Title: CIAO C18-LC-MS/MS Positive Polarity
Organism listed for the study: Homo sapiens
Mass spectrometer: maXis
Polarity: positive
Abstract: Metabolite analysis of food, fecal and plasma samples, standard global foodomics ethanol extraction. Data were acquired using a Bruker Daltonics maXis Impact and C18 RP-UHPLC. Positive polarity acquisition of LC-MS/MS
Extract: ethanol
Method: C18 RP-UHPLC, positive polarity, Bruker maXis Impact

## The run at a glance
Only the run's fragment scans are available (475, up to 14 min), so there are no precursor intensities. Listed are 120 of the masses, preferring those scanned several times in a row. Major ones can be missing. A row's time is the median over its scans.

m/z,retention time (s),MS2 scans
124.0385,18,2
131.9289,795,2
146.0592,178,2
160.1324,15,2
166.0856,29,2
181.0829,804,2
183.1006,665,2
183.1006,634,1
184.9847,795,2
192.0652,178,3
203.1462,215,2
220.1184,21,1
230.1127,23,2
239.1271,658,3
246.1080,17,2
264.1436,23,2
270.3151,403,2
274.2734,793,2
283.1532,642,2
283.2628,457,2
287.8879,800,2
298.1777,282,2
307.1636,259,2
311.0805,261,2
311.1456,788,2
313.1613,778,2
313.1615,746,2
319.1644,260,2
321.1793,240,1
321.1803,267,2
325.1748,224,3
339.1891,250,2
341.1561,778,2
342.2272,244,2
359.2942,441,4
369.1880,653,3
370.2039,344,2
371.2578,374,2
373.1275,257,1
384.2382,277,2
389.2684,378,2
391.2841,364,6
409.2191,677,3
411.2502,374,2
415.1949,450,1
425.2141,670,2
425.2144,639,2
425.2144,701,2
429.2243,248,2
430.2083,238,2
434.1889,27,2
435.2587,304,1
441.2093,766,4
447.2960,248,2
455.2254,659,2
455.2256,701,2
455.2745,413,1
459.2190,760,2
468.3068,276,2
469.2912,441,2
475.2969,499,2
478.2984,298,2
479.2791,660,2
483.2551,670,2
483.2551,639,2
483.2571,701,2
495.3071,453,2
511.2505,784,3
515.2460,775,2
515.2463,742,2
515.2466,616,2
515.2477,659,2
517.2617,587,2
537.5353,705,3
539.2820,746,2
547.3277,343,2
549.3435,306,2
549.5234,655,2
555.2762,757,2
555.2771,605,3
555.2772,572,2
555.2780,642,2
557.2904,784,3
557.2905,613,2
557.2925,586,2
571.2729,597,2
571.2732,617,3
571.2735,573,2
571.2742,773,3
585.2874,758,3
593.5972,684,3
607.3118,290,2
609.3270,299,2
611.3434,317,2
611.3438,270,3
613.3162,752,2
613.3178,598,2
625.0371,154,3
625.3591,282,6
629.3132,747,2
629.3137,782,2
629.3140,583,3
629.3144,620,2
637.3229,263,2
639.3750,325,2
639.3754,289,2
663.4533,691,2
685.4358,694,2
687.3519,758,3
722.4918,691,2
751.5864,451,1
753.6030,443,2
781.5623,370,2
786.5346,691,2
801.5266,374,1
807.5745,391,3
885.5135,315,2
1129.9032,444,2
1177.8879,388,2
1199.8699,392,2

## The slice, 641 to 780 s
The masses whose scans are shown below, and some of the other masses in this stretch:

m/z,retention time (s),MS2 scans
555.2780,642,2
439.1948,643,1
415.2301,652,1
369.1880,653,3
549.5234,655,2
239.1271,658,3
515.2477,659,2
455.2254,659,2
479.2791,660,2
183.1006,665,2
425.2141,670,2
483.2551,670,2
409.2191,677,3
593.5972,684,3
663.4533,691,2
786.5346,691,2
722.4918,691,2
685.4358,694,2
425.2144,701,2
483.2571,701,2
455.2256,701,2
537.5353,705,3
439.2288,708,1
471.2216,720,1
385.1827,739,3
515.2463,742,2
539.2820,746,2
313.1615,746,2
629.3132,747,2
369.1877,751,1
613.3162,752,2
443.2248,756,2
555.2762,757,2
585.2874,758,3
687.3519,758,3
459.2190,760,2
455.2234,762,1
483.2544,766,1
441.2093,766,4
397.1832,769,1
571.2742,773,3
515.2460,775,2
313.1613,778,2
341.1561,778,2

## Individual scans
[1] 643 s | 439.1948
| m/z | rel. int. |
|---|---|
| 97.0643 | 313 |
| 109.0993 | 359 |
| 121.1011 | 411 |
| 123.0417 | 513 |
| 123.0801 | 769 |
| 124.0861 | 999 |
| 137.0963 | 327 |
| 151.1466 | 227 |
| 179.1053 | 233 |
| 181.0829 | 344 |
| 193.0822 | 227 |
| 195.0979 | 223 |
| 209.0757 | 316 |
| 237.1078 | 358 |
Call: Small ions: 151.1466 C11H19+, 124.0861 C6H10N3+, 97.0643 C6H9O+.

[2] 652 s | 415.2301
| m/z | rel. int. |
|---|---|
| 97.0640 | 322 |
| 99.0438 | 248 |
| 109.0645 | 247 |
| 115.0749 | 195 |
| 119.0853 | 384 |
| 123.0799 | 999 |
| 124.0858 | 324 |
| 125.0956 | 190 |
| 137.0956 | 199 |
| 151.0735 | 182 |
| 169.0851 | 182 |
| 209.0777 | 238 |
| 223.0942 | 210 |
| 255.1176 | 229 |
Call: Likely formula C21H34O8 ([M+H]+, ion C21H35O8+). This scan alone may not settle the call.
Peaks:
- m/z 97.0640 C6H9O+
- m/z 99.0438 C5H7O2+
- m/z 109.0645 C7H9O+
- m/z 115.0749 C6H11O2+
- m/z 119.0853 C9H11+
- m/z 125.0956 C8H13O+
- m/z 137.0956 C9H13O+
- m/z 151.0735 C9H11O2+
- m/z 169.0851 C9H13O3+
- m/z 223.0942 C12H15O4+

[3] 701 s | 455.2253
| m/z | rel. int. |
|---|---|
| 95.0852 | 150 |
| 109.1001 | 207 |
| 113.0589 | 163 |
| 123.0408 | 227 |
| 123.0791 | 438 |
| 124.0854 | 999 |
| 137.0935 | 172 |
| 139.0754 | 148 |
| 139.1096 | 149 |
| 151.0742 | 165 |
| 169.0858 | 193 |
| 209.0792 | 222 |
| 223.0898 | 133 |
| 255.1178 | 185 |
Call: Small ions: 113.0589 C6H9O2+, 109.1001 C8H13+, 95.0852 C7H11+.

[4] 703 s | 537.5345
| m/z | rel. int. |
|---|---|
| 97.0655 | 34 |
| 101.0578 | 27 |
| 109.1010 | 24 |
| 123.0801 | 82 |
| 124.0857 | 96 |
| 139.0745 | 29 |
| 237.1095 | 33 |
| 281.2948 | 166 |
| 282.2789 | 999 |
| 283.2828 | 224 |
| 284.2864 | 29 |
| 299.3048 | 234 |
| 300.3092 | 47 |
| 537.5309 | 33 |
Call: Tentative composition C34H69N2O2+. This scan alone may not settle the call.

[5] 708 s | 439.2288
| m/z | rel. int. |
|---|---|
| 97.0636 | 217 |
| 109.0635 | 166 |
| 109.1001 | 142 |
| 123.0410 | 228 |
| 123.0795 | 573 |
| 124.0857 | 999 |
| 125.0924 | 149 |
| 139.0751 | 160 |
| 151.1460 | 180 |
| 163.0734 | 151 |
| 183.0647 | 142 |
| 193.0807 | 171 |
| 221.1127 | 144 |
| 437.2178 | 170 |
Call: Small ions: 139.0751 C8H11O2+, 124.0857 C6H10N3+, 109.1001 C8H13+.

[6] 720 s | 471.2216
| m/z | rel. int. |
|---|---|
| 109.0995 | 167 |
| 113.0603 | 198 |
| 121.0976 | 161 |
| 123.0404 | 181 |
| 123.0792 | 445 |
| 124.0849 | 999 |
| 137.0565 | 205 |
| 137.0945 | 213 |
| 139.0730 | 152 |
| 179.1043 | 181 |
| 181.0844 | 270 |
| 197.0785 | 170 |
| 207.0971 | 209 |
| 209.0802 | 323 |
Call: Not annotated.

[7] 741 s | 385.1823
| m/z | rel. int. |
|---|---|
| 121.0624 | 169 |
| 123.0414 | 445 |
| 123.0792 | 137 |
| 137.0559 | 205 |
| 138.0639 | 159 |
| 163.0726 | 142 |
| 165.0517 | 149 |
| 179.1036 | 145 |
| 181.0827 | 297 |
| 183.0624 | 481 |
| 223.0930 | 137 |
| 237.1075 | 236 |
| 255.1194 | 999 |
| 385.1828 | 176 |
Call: Tentative composition C17H30NaO8+.
Peaks:
- m/z 121.0624 C6H10NaO+
- m/z 163.0726 C8H12NaO2+
- m/z 165.0517 C7H10NaO3+
- m/z 179.1036 C9H16NaO2+
- m/z 183.0624 C7H12NaO4+
- m/z 223.0930 C10H16NaO4+
- m/z 385.1828 precursor

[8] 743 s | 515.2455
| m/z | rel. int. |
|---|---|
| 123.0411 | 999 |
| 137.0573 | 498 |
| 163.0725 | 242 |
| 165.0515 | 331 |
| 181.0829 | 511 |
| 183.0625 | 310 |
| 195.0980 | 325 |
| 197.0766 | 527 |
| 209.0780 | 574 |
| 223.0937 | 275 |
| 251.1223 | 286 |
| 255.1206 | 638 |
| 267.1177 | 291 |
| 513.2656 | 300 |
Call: Tentative composition C21H35N6O9+. The call may need more than this one scan.
Peaks:
- m/z 163.0725 C6H7N6+
- m/z 183.0625 C7H9N3O3+•
- m/z 195.0980 C7H11N6O+
- m/z 223.0937 C10H13N3O3+•
- m/z 251.1223 C9H19N2O6+

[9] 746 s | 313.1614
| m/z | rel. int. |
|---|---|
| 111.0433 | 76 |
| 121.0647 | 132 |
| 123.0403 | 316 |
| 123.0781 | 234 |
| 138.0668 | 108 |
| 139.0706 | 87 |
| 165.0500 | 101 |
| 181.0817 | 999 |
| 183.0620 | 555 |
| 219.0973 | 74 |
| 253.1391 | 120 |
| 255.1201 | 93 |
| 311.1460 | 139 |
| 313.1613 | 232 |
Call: Likely formula C14H26O6 ([M+Na]+, ion C14H26NaO6+).
Peaks:
- m/z 111.0433 C6H7O2+
- m/z 121.0647 C8H9O+
- m/z 138.0668 C8H10O2+•
- m/z 183.0620 C7H12NaO4+
- m/z 253.1391 C12H22NaO4+ (loss of C2H4O2)
- m/z 313.1613 precursor

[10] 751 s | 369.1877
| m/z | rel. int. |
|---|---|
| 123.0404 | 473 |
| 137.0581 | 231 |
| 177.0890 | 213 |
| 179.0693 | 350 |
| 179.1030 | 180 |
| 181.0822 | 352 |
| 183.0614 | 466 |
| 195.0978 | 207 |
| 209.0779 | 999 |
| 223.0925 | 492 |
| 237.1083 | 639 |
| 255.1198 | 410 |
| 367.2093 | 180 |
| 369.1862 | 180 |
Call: Tentative composition C17H30NaO7+. This ion alone may not settle the call.
Peaks:
- m/z 177.0890 C11H13O2+
- m/z 179.0693 C10H11O3+
- m/z 179.1030 C9H16NaO2+
- m/z 183.0614 C7H12NaO4+
- m/z 195.0978 C9H16NaO3+
- m/z 223.0925 C10H16NaO4+
- m/z 369.1862 precursor

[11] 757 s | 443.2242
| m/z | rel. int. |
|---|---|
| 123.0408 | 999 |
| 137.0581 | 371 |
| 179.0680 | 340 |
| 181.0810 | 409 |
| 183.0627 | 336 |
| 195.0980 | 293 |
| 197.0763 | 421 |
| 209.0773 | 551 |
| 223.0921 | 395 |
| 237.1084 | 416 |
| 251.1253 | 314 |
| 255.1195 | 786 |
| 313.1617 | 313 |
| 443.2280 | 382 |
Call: Tentative composition C20H36NaO9+. This ion alone may not settle the call.
Peaks:
- m/z 195.0980 C9H16NaO3+
- m/z 223.0921 C10H16NaO4+
- m/z 313.1617 C16H25O6+

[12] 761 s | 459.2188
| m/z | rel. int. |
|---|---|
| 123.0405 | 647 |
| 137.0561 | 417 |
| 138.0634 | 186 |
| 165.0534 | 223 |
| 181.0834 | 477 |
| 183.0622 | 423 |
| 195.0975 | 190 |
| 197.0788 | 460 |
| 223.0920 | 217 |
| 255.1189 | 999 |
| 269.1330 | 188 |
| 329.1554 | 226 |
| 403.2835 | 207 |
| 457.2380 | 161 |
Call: Not annotated.

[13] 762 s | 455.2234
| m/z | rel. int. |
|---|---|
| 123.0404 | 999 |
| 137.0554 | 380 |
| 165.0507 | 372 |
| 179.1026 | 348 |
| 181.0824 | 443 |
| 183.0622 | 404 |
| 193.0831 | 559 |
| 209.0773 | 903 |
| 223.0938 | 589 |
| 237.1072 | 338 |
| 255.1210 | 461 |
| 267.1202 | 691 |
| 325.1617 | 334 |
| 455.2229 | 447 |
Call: Likely formula C21H36O9 ([M+Na]+, ion C21H36NaO9+). This scan alone may not settle the call.
Peaks:
- m/z 165.0507 C7H10NaO3+
- m/z 179.1026 C9H16NaO2+
- m/z 183.0622 C7H12NaO4+
- m/z 193.0831 C9H14NaO3+
- m/z 267.1202 C14H19O5+
- m/z 325.1617 C17H25O6+
- m/z 455.2229 precursor

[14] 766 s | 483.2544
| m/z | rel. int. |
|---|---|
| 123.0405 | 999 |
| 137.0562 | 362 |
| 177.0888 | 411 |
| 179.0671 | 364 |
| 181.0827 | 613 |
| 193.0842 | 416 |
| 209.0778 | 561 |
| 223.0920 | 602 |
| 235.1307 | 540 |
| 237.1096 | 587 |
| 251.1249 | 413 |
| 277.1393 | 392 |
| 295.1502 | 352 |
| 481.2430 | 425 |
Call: Tentative composition C23H40NaO9+. This scan alone may not settle the call.
Peaks:
- m/z 179.0671 C8H12NaO3+
- m/z 193.0842 C11H13O3+
- m/z 223.0920 C10H16NaO4+
- m/z 235.1307 C14H19O3+
- m/z 277.1393 C14H22NaO4+
- m/z 295.1502 C14H24NaO5+

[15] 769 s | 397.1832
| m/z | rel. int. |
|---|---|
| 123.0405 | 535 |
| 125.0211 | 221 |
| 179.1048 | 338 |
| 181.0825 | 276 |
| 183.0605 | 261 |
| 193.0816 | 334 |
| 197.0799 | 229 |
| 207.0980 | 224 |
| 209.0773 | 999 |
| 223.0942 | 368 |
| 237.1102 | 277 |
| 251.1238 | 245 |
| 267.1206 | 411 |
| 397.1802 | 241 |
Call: Likely formula C18H30O8 ([M+Na]+, ion C18H30NaO8+). This scan alone may not settle the call.
Peaks:
- m/z 125.0211 C4H6NaO3+
- m/z 179.1048 C11H15O2+
- m/z 193.0816 C9H14NaO3+
- m/z 207.0980 C10H16NaO3+
- m/z 223.0942 C12H15O4+
- m/z 251.1238 C12H20NaO4+
- m/z 267.1206 C14H19O5+
- m/z 397.1802 precursor

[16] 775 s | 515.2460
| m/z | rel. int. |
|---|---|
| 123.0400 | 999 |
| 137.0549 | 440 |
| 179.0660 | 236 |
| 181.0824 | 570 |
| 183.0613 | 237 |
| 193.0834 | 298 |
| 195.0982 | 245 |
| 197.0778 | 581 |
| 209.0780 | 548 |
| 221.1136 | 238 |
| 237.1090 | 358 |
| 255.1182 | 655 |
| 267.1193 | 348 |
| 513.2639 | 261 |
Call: Tentative composition C21H35N6O9+. The call may need more than this one scan.
Peaks:
- m/z 193.0834 C9H11N3O2+•
- m/z 195.0982 C7H11N6O+
- m/z 221.1136 C9H13N6O+
- m/z 267.1193 C10H15N6O3+

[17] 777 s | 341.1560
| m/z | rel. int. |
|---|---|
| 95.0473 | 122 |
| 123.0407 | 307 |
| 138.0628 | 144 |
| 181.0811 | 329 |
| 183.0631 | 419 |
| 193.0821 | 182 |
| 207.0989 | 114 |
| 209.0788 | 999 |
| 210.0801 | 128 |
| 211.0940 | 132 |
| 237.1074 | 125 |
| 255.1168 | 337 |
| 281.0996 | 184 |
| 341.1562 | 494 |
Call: Tentative composition C15H26NaO7+. This ion alone may not settle the call.

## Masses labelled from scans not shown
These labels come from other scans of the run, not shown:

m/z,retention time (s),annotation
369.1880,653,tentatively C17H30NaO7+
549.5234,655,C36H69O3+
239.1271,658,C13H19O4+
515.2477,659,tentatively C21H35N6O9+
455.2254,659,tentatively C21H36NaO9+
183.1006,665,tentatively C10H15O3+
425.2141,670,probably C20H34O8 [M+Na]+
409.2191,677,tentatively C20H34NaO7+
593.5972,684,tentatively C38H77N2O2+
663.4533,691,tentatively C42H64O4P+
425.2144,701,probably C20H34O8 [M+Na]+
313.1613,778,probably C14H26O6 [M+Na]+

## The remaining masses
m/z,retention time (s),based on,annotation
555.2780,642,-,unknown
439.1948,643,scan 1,unknown
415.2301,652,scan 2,probably C21H34O8 [M+H]+
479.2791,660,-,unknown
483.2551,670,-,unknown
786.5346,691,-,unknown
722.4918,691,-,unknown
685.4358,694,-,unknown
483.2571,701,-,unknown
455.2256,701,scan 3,unknown
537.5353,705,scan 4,tentatively C34H69N2O2+
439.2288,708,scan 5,unknown
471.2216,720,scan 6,unknown
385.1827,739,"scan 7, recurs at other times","tentatively C17H30NaO8+ (perhaps background, or a peak's tail)"
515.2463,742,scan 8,tentatively C21H35N6O9+
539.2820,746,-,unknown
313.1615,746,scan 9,probably C14H26O6 [M+Na]+
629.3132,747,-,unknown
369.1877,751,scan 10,tentatively C17H30NaO7+
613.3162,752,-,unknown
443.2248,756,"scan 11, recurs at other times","tentatively C20H36NaO9+ (perhaps background, or a peak's tail)"
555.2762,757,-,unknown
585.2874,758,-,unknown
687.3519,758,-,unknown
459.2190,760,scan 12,unknown
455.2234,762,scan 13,probably C21H36O9 [M+Na]+
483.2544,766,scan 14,tentatively C23H40NaO9+
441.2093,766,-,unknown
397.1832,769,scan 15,probably C18H30O8 [M+Na]+
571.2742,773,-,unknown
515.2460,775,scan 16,tentatively C21H35N6O9+
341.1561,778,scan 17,tentatively C15H26NaO7+